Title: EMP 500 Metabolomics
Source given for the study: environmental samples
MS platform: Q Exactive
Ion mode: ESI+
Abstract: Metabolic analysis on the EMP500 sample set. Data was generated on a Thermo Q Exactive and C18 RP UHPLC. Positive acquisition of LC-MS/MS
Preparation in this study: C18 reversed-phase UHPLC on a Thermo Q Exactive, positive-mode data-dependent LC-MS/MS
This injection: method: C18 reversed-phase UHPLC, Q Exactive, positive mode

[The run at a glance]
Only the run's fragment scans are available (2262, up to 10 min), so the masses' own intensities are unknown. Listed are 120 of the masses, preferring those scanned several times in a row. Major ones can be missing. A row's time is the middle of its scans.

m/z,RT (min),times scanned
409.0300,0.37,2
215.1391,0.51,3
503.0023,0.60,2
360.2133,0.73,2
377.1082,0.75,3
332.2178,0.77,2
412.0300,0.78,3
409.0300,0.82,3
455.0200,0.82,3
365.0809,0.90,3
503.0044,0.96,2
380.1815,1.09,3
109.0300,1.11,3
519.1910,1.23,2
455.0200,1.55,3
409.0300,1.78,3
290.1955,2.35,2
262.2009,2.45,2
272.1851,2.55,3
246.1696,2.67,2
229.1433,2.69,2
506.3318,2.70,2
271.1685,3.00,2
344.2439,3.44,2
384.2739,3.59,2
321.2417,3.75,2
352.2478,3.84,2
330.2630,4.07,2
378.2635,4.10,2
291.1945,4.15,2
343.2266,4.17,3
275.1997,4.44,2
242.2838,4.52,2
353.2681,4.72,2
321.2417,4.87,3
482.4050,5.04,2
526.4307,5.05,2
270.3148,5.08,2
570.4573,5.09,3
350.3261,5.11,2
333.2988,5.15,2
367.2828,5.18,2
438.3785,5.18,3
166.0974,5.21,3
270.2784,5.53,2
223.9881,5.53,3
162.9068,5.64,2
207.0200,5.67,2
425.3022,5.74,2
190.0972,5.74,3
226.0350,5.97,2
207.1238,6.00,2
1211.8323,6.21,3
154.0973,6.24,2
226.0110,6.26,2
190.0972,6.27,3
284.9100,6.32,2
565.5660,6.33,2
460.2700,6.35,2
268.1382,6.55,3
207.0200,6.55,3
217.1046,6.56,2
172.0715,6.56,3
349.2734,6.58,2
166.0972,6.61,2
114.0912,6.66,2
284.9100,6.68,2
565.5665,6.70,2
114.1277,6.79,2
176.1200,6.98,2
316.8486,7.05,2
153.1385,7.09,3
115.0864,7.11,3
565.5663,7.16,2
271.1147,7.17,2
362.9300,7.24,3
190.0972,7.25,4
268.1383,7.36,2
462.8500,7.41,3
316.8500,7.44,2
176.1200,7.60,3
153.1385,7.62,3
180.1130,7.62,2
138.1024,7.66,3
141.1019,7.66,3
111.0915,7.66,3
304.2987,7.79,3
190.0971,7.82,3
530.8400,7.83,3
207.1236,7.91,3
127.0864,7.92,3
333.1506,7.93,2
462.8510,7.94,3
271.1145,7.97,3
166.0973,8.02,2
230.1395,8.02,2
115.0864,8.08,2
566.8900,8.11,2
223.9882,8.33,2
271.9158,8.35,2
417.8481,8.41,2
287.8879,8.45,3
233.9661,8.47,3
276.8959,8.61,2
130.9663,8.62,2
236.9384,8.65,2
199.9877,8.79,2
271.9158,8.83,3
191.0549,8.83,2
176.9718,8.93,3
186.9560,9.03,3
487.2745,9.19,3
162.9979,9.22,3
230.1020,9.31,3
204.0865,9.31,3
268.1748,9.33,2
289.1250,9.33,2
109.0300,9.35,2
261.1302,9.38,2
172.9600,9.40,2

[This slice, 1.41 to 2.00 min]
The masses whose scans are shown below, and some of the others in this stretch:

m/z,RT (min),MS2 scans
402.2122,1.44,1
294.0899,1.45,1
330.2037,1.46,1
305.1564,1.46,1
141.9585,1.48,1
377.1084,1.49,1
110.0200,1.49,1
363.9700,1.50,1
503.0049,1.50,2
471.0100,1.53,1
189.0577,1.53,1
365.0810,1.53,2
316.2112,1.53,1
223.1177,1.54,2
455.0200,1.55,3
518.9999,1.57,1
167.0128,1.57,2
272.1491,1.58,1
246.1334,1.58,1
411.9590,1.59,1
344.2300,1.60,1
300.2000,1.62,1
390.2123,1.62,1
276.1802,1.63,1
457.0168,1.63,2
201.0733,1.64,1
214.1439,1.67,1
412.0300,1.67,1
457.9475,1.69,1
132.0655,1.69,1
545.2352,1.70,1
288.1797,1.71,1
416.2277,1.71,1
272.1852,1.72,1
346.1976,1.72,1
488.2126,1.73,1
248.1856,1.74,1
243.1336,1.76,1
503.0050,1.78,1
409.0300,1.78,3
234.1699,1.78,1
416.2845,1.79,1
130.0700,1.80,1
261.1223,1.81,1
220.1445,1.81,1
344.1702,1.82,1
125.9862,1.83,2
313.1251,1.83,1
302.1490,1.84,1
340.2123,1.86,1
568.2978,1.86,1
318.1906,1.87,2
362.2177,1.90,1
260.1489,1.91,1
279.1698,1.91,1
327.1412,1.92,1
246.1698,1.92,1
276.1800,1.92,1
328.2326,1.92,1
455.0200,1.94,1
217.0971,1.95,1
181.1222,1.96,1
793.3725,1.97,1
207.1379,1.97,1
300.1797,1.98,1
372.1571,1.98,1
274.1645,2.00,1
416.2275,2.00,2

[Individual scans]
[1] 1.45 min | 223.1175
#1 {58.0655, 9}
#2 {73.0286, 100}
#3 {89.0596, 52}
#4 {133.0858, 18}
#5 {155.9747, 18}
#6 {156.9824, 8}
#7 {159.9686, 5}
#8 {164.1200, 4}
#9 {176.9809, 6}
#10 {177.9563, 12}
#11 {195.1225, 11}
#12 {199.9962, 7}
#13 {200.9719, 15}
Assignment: Likely formula C9H18O6 ([M+H]+, ion C9H19O6+). Estimated probability 0.92. Class: Carboxylic acids and derivatives.
Candidates for C9H18O6 [M+H]+, with the chance of each: 2-[2-[2-(2-hydroxyethoxy)ethoxy]ethoxy]ethyl formate, O=COCCOCCOCCOCCO 62%; other 38%
Peaks: 73.0286: C3H5O2+; 89.0596: C4H9O2+; 133.0858: C6H13O3+; 195.1225: C8H19O5+

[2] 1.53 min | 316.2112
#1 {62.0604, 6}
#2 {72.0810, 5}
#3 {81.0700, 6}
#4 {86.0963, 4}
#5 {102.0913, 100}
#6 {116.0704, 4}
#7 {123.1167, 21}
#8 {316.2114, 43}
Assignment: Likely formula C16H29NO5 ([M+H]+, ion C16H30NO5+). Estimated probability 0.97. Class: Fatty Acyls.
Candidates for C16H29NO5 [M+H]+, with the chance of each: COC(=O)CCC(=O)OCCN1C(C)(C)CC(O)CC1(C)C 10%; CC1(C)CC(OC(=O)CCCC(=O)O)CC(C)(C)N1CCO (in silico) 4%; COC(=O)CCC(=O)OC1CC(C)(C)N(CCO)C(C)(C)C1 (in silico) 4%; other 82%
Peaks: 62.0604: C2H8NO+; 72.0810: C4H10N+; 81.0700: C6H9+; 86.0963: C5H12N+; 102.0913: C5H12NO+; 116.0704: C5H10NO2+; 123.1167: C9H15+; 316.2114: C16H30NO5+ precursor

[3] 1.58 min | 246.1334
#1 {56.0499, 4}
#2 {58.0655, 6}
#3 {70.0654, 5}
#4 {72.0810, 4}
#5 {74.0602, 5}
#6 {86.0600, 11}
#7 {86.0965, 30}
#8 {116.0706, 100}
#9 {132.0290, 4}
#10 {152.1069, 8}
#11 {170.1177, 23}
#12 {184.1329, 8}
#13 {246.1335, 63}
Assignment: Ion formula C11H20NO5+; adduct and structure open. Another ion of the same compound would help confirm this. Estimated probability 0.93.
Peaks: 56.0499: C3H6N+; 58.0655: C3H8N+; 70.0654: C4H8N+; 72.0810: C4H10N+; 74.0602: C3H8NO+; 86.0600: C4H8NO+; 86.0965: C5H12N+; 116.0706: C5H10NO2+; 132.0290: C4H6NO4+; 152.1069: C9H14NO+; 170.1177: C9H16NO2+; 184.1329: C10H18NO2+; 246.1335: C11H20NO5+ precursor

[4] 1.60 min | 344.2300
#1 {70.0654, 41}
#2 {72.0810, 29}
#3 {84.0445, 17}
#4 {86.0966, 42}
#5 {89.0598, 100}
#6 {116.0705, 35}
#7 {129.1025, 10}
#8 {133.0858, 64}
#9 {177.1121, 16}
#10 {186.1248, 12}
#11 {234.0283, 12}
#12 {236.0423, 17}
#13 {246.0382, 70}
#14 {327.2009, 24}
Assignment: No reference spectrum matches. No formula scored well. By mass alone: 133.0858 C6H13O3+, 129.1025 C6H13N2O+, 116.0705 C5H10NO2+, 89.0598 C4H9O2+, 86.0966 C5H12N+, 84.0445 C4H6NO+, 72.0810 C4H10N+, 70.0654 C4H8N+.

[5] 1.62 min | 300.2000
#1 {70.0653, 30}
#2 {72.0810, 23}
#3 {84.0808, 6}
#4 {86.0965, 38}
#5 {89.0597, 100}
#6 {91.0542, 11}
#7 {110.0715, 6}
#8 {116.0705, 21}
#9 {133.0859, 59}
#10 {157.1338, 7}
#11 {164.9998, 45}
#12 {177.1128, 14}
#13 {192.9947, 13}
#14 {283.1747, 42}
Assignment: Ion formula C12H30NO7+; adduct and structure open. Estimated probability 1.00. Class: Organooxygen compounds.
Peaks: 89.0597: C4H9O2+; 91.0542: C7H7+; 133.0859: C6H13O3+; 283.1747: C12H27O7+

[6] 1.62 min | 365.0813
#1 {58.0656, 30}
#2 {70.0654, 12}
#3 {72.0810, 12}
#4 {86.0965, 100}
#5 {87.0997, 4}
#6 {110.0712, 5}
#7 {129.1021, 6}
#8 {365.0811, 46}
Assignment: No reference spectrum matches. Tentative formulas, best first: C12H17N2O11+ 0.57. If right, neutral C12H16N2O11, [M+H]+. Under C12H17N2O11+: fragments: 129.1021 C6H13N2O+, 86.0965 C5H12N+, 72.0810 C4H10N+, 70.0654 C4H8N+, 58.0656 C3H8N+.

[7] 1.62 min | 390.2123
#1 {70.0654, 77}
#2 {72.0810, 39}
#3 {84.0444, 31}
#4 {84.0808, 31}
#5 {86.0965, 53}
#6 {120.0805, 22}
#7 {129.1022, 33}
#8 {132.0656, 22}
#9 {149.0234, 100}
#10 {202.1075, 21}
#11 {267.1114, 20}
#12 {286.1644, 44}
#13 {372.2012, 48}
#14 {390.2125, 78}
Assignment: Ion formula probably C19H28N5O4+. Estimated probability 0.75.
Peaks: 70.0654: C4H8N+; 72.0810: C4H10N+; 84.0444: C4H6NO+; 84.0808: C5H10N+; 86.0965: C5H12N+; 120.0805: C8H10N+; 129.1022: C6H13N2O+; 132.0656: C5H10NO3+; 149.0234: C8H5O3+; 202.1075: C9H16NO4+; 286.1644: C12H22N4O4+•; 372.2012: C19H26N5O3+; 390.2125: C19H28N5O4+ precursor

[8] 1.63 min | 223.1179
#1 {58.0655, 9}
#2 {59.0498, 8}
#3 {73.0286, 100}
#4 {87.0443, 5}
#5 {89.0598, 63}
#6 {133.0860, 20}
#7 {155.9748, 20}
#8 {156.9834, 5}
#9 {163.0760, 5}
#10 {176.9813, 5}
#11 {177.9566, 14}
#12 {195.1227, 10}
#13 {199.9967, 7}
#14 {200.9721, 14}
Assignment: Likely formula C9H18O6 ([M+H]+, ion C9H19O6+). Estimated probability 0.91. Class: Carboxylic acids and derivatives.
Candidates for C9H18O6 [M+H]+, with the chance of each: 2-[2-[2-(2-hydroxyethoxy)ethoxy]ethoxy]ethyl formate, O=COCCOCCOCCOCCO 61%; other 39%
Peaks: 59.0498: C3H7O+; 73.0286: C3H5O2+; 87.0443: C4H7O2+; 89.0598: C4H9O2+; 133.0860: C6H13O3+; 195.1227: C8H19O5+

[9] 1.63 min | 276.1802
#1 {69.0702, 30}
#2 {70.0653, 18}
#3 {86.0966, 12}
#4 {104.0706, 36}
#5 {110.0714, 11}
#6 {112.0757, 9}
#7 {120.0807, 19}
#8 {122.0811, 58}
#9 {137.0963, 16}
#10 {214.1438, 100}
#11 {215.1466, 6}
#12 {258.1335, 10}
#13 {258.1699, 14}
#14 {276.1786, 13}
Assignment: Likely formula C13H25NO5 ([M+H]+, ion C13H26NO5+). Estimated probability 0.90.
Peaks: 69.0702: C5H9+; 70.0653: C4H8N+; 86.0966: C5H12N+; 104.0706: C4H10NO2+; 112.0757: C6H10NO+; 120.0807: C8H10N+; 122.0811: C4H12NO3+; 137.0963: C9H13O+; 214.1438: C11H20NO3+; 258.1699: C13H24NO4+; 276.1786: C13H26NO5+ precursor

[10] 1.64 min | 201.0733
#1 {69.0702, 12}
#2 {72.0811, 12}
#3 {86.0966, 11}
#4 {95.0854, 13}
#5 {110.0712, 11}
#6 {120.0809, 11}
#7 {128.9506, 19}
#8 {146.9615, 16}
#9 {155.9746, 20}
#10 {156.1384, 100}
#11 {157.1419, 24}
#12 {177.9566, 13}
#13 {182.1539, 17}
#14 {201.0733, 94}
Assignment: Reads as inorganic or metal-containing ion. A better scan would help confirm this. Estimated probability 0.78.

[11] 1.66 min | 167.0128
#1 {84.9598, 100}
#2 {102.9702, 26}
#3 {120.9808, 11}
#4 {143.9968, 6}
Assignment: Reads as inorganic or metal-containing ion. Estimated probability 0.80.

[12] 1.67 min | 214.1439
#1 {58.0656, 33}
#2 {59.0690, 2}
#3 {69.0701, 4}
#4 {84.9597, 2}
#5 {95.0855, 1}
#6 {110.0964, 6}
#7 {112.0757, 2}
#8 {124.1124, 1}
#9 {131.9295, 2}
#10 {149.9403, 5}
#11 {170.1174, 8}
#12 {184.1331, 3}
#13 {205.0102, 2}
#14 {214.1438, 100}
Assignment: Ion formula probably C11H20NO3+. A better scan would help confirm this. Estimated probability 0.81.
Peaks: 58.0656: C3H8N+; 69.0701: C5H9+; 95.0855: C7H11+; 110.0964: C7H12N+; 112.0757: C6H10NO+; 124.1124: C8H14N+; 170.1174: C9H16NO2+; 184.1331: C10H18NO2+; 214.1438: C11H20NO3+ precursor

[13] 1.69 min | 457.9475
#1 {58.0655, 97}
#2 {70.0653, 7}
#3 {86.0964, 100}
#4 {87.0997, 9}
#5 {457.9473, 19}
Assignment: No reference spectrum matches. No formula scored well. By mass alone: 86.0964 C5H12N+, 70.0653 C4H8N+, 58.0655 C3H8N+.

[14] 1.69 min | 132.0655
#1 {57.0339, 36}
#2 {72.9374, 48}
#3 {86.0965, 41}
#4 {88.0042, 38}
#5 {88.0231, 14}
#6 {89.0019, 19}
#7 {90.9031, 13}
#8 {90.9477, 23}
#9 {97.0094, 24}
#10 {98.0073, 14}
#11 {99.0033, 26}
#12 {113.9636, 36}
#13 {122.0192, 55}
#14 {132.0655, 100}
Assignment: Ion formula probably C5H10NO3+. The call may need more than this one scan. Much of the strong signal is not assigned to this ion.

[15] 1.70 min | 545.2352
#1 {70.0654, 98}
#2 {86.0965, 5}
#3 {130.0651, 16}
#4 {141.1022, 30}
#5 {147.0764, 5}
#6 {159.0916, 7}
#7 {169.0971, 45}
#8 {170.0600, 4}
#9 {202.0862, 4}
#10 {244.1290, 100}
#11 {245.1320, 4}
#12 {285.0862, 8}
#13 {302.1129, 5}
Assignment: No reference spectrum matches. No formula scored well. By mass alone: 169.0971 C8H13N2O2+, 159.0916 C10H11N2+, 141.1022 C7H13N2O+, 130.0651 C9H8N+, 86.0965 C5H12N+, 70.0654 C4H8N+.

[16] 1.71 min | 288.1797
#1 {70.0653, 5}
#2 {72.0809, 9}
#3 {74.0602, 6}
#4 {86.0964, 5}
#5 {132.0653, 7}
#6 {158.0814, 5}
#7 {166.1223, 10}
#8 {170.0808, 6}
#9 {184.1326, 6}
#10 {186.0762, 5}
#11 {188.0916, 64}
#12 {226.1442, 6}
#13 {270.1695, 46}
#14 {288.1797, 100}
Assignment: Ion formula C14H26NO5+; adduct and structure open. Estimated probability 0.99.
Peaks: 70.0653: C4H8N+; 72.0809: C4H10N+; 74.0602: C3H8NO+; 86.0964: C5H12N+; 132.0653: C5H10NO3+; 158.0814: C7H12NO3+; 166.1223: C10H16NO+; 170.0808: C8H12NO3+; 184.1326: C10H18NO2+; 186.0762: C8H12NO4+; 188.0916: C8H14NO4+; 226.1442: C12H20NO3+; 270.1695: C14H24NO4+; 288.1797: C14H26NO5+ precursor

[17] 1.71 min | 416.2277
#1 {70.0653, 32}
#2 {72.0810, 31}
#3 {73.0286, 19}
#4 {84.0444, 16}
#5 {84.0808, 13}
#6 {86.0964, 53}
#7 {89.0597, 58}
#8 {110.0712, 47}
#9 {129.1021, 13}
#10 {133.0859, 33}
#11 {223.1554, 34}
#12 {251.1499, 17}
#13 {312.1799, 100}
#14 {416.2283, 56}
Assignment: Ion formula probably C21H30N5O4+. Estimated probability 0.61.
Candidates for C21H29N5O4 [M+H]+, with the chance of each: CCC(C)C(NC(=O)C(N)Cc1cnc[nH]1)C(=O)NC(Cc1ccccc1)C(=O)O 9%; CC(C)CC(NC(=O)C(N)Cc1cnc[nH]1)C(=O)NC(Cc1ccccc1)C(=O)O 8%; CC(C)CC(N)C(=O)NC(Cc1cnc[nH]1)C(=O)NC(Cc1ccccc1)C(=O)O 8%; CC(C)CC(NC(=O)C(Cc1cnc[nH]1)NC(=O)C(N)Cc1ccccc1)C(=O)O 5%; CCC(C)C(N)C(=O)NC(Cc1cnc[nH]1)C(=O)NC(Cc1ccccc1)C(=O)O 4%; other 66%
Peaks: 70.0653: C4H8N+; 72.0810: C4H10N+; 73.0286: C3H5O2+; 84.0444: C4H6NO+; 84.0808: C5H10N+; 86.0964: C5H12N+; 110.0712: C5H8N3+; 129.1021: C6H13N2O+; 223.1554: C11H19N4O+; 251.1499: C12H19N4O2+; 312.1799: C14H24N4O4+•; 416.2283: C21H30N5O4+ precursor

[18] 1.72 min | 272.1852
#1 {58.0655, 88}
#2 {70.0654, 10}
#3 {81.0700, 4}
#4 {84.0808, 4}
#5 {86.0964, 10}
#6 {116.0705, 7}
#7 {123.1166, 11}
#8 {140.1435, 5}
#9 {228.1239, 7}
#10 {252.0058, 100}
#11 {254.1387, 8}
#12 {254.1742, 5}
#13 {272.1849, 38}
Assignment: Likely formula C14H25NO4 ([M+H]+, ion C14H26NO4+). Estimated probability 0.81.
Candidates for C14H25NO4 [M+H]+, with the chance of each: CC1(C)CC(OC(=O)CCCC(=O)O)CC(C)(C)N1 42%; COC(=O)CCC(=O)OC1CC(C)(C)NC(C)(C)C1 24%; CC(CC(=O)OC1CC(C)(C)NC(C)(C)C1)C(=O)O 7%; other 27%
Peaks: 58.0655: C3H8N+; 70.0654: C4H8N+; 81.0700: C6H9+; 84.0808: C5H10N+; 86.0964: C5H12N+; 116.0705: C5H10NO2+; 123.1166: C9H15+; 140.1435: C9H18N+; 228.1239: C11H18NO4+; 254.1742: C14H24NO3+; 272.1849: C14H26NO4+ precursor

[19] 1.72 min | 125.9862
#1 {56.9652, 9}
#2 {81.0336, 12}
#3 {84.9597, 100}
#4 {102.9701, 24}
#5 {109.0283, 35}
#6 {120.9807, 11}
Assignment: Reads as calcium adduct ion (CaC3H4NO2+). Estimated probability 0.65.

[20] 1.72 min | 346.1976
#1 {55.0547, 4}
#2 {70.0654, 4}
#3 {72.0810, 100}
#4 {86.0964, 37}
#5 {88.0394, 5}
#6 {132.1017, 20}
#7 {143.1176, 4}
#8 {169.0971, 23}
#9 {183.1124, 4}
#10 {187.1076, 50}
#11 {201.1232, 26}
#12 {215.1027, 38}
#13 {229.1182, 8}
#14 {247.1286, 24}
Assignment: Likely formula C15H27N3O6 ([M+H]+, ion C15H28N3O6+). Estimated probability 1.00. Class: Polypeptides.
Candidates for C15H27N3O6 [M+H]+, with the chance of each: Val-Asp-Ile, CCC(C)C(NC(=O)C(CC(=O)O)NC(=O)C(N)C(C)C)C(=O)O 9%; Val-Asp-Leu, CC(C)CC(NC(=O)C(CC(=O)O)NC(=O)C(N)C(C)C)C(=O)O 7%; other 84%
Peaks: 55.0547: C4H7+; 70.0654: C4H8N+; 72.0810: C4H10N+; 86.0964: C5H12N+; 88.0394: C3H6NO2+; 132.1017: C6H14NO2+; 143.1176: C7H15N2O+; 169.0971: C8H13N2O2+; 183.1124: C9H15N2O2+; 187.1076: C8H15N2O3+; 201.1232: C9H17N2O3+; 215.1027: C9H15N2O4+; 229.1182: C10H17N2O4+; 247.1286: C10H19N2O5+

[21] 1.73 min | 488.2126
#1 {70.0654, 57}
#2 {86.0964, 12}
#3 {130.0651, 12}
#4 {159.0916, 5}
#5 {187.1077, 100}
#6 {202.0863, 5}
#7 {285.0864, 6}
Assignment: Likely formula C23H29N5O7 ([M+H]+, ion C23H30N5O7+). Estimated probability 1.00. Class: Polypeptides.
Candidates for C23H29N5O7 [M+H]+, with the chance of each: CC(NC(=O)C1CCCN1C(=O)C(CC(=O)O)NC(=O)C(N)Cc1c[nH]c2ccccc12)C(=O)O (in silico) 13%; CC(NC(=O)C1CCCN1C(=O)C(Cc1c[nH]c2ccccc12)NC(=O)C(N)CC(=O)O)C(=O)O (in silico) 6%; other 81%
Peaks: 70.0654: C4H8N+; 86.0964: C5H12N+; 130.0651: C9H8N+; 159.0916: C10H11N2+; 187.1077: C8H15N2O3+; 202.0863: C12H12NO2+; 285.0864: C15H13N2O4+

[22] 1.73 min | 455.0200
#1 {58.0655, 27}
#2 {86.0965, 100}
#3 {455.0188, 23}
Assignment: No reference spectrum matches. No formula scored well. By mass alone: 86.0965 C5H12N+, 58.0655 C3H8N+.

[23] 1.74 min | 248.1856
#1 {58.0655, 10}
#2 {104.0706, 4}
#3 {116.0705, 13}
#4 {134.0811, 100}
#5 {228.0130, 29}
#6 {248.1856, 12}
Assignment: Likely formula C12H25NO4 ([M+H]+, ion C12H26NO4+). A better scan would help confirm this. Estimated probability 0.72.
Peaks: 58.0655: C3H8N+; 104.0706: C4H10NO2+; 116.0705: C5H10NO2+; 134.0811: C5H12NO3+; 248.1856: C12H26NO4+ precursor

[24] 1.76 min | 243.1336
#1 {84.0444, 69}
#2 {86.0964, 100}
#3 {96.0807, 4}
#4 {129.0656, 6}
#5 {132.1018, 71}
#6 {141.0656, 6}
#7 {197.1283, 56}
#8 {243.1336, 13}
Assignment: Level 3: related to the [M+H]+ ion of Pyroglutamylvaline, CC(C)C(NC(=O)C1CCC(=O)N1)C(=O)O, with +CH2 (+14.0157 Da). So [M+H]+ of C11H18N2O4. Probably one more CH2 (methylated form or homolog); the site is not known. The link is tentative.
Peaks: 84.0444: C4H6NO+; 86.0964: C5H12N+; 129.0656: C5H9N2O2+; 132.1018: C6H14NO2+; 197.1283: C10H17N2O2+; 243.1336: C11H19N2O4+ precursor

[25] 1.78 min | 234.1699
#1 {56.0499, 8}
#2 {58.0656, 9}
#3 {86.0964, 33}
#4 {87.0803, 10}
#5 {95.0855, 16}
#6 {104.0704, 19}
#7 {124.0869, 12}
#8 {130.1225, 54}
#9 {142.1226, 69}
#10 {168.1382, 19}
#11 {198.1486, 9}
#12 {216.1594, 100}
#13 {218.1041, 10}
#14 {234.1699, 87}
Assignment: Likely formula C11H23NO4 ([M+H]+, ion C11H24NO4+). Estimated probability 0.92.
Candidates for C11H23NO4 [M+H]+, with the chance of each: CCCCCC(O)C1NC(CO)C(O)C1O 18%; Sinbaglustat, CCCCCN1CC(O)C(O)C(O)C1CO 7%; other 75%
Peaks: 56.0499: C3H6N+; 58.0656: C3H8N+; 86.0964: C5H12N+; 87.0803: C5H11O+; 95.0855: C7H11+; 104.0704: C4H10NO2+; 130.1225: C7H16NO+; 142.1226: C8H16NO+; 168.1382: C10H18NO+; 198.1486: C11H20NO2+; 216.1594: C11H22NO3+; 234.1699: C11H24NO4+ precursor

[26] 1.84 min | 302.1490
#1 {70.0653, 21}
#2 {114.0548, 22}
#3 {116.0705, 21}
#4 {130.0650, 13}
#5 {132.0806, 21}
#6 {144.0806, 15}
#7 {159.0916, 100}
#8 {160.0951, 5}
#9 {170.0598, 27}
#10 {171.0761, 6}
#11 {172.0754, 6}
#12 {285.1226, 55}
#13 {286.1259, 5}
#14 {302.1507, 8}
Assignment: Tentative: trp-pro (C16H19N3O3, [M+H]+), NC(Cc1c[nH]c2ccccc12)C(=O)N1CCCC1C(=O)O, or a close isomer. Compound class: Organic acids and derivatives / Carboxylic acids and derivatives.
Peaks: 132.0806: C9H10N+; 144.0806: C10H10N+; 159.0916: C10H11N2+; 170.0598: C11H8NO+; 285.1226: C16H17N2O3+; 302.1507: C16H20N3O3+ precursor

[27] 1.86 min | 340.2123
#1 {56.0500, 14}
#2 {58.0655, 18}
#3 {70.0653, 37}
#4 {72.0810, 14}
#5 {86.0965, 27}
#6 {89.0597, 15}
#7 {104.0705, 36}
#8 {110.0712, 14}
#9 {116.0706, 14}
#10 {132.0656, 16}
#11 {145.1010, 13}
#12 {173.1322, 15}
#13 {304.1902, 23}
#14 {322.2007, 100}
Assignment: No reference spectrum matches. Tentative formulas, best first: C18H30NO5+ 0.82. Under C18H30NO5+: assigned product ions: 322.2007 C18H28NO4+, 304.1902 C18H26NO3+, 173.1322 C13H17+, 145.1010 C11H13+, 132.0656 C5H10NO3+, 116.0706 C5H10NO2+, 104.0705 C4H10NO2+, 86.0965 C5H12N+, 72.0810 C4H10N+, 70.0653 C4H8N+, 58.0655 C3H8N+, 56.0500 C3H6N+.

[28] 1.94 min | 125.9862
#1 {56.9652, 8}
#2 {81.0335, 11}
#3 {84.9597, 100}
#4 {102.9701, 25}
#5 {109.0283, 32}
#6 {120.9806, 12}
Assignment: Reads as calcium adduct ion (CaC3H4NO2+). Estimated probability 0.65.

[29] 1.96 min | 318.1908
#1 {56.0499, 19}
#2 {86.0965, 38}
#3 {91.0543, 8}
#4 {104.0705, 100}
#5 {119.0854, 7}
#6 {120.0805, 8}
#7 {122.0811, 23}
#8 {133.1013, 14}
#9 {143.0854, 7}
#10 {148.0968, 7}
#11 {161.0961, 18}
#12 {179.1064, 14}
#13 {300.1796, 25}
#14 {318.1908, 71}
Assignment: Ion formula C15H28NO6+; adduct and structure open. A better scan would help confirm this. Estimated probability 0.94.
Peaks: 91.0543: C7H7+; 119.0854: C9H11+; 133.1013: C10H13+; 143.0854: C11H11+; 161.0961: C11H13O+; 300.1796: C15H26NO5+; 318.1908: C15H28NO6+ precursor

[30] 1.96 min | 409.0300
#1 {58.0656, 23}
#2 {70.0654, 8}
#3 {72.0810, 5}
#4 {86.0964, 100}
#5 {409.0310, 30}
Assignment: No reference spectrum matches. Tentative formulas, best first: C11H15N4O9P2+ 0.73; C20H13N2O4S2+ 0.09. If right, neutral C11H14N4O9P2, [M+H]+. Under C11H15N4O9P2+: assigned product ions: 86.0964 C5H12N+, 72.0810 C4H10N+, 70.0654 C4H8N+, 58.0656 C3H8N+.

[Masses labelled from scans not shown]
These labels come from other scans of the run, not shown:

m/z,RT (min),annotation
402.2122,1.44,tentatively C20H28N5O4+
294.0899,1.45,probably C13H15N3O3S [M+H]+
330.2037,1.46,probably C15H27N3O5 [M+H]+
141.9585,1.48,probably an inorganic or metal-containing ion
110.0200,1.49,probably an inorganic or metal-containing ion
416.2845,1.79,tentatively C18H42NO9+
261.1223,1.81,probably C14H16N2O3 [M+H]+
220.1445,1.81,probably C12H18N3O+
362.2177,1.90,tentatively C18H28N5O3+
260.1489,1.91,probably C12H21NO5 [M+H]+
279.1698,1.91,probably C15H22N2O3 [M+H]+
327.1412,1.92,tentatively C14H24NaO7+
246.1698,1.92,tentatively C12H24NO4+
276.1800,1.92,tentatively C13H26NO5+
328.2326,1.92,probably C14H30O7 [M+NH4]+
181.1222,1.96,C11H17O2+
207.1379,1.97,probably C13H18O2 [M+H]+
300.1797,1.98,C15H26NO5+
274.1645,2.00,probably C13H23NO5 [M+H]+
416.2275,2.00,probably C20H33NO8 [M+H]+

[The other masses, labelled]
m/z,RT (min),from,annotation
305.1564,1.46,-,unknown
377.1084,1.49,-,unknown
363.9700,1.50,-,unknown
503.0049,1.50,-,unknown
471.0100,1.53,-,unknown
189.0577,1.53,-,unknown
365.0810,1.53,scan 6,unknown
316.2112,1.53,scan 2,probably C16H29NO5 [M+H]+
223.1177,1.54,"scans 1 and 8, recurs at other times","probably C9H18O6 [M+H]+ (perhaps background, or a peak's tail)"
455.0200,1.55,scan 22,unknown
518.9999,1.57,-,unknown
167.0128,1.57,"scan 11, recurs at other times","probably an inorganic or metal-containing ion (perhaps background, or a peak's tail)"
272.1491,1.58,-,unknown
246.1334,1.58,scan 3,probably C11H20NO5+
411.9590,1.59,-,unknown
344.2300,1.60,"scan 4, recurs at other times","unknown (perhaps background, or a peak's tail)"
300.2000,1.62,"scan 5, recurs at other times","C12H30NO7+ (perhaps background, or a peak's tail)"
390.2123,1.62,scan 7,tentatively C19H28N5O4+
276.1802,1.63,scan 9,probably C13H25NO5 [M+H]+
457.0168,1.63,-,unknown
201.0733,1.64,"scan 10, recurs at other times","probably an inorganic or metal-containing ion (perhaps background, or a peak's tail)"
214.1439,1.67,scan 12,tentatively C11H20NO3+
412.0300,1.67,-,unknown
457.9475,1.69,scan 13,unknown
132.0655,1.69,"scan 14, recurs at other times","tentatively C5H10NO3+ (the spectrum may be mixed) (perhaps background, or a peak's tail)"
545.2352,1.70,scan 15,unknown
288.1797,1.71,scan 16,C14H26NO5+
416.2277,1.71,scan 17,tentatively C21H30N5O4+
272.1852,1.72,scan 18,probably C14H25NO4 [M+H]+
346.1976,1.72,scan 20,probably C15H27N3O6 [M+H]+
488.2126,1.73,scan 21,probably C23H29N5O7 [M+H]+
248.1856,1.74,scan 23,probably C12H25NO4 [M+H]+
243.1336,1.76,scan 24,probably C11H18N2O4 [M+H]+
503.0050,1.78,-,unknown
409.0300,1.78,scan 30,unknown
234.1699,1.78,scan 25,probably C11H23NO4 [M+H]+
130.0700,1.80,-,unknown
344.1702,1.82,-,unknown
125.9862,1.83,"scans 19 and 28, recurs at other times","probably a calcium adduct ion (perhaps background, or a peak's tail)"
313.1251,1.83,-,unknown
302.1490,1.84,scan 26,"tentatively trp-pro or an isomer, C16H19N3O3 [M+H]+"
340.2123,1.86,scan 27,unknown
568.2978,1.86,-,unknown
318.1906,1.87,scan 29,probably C15H28NO6+
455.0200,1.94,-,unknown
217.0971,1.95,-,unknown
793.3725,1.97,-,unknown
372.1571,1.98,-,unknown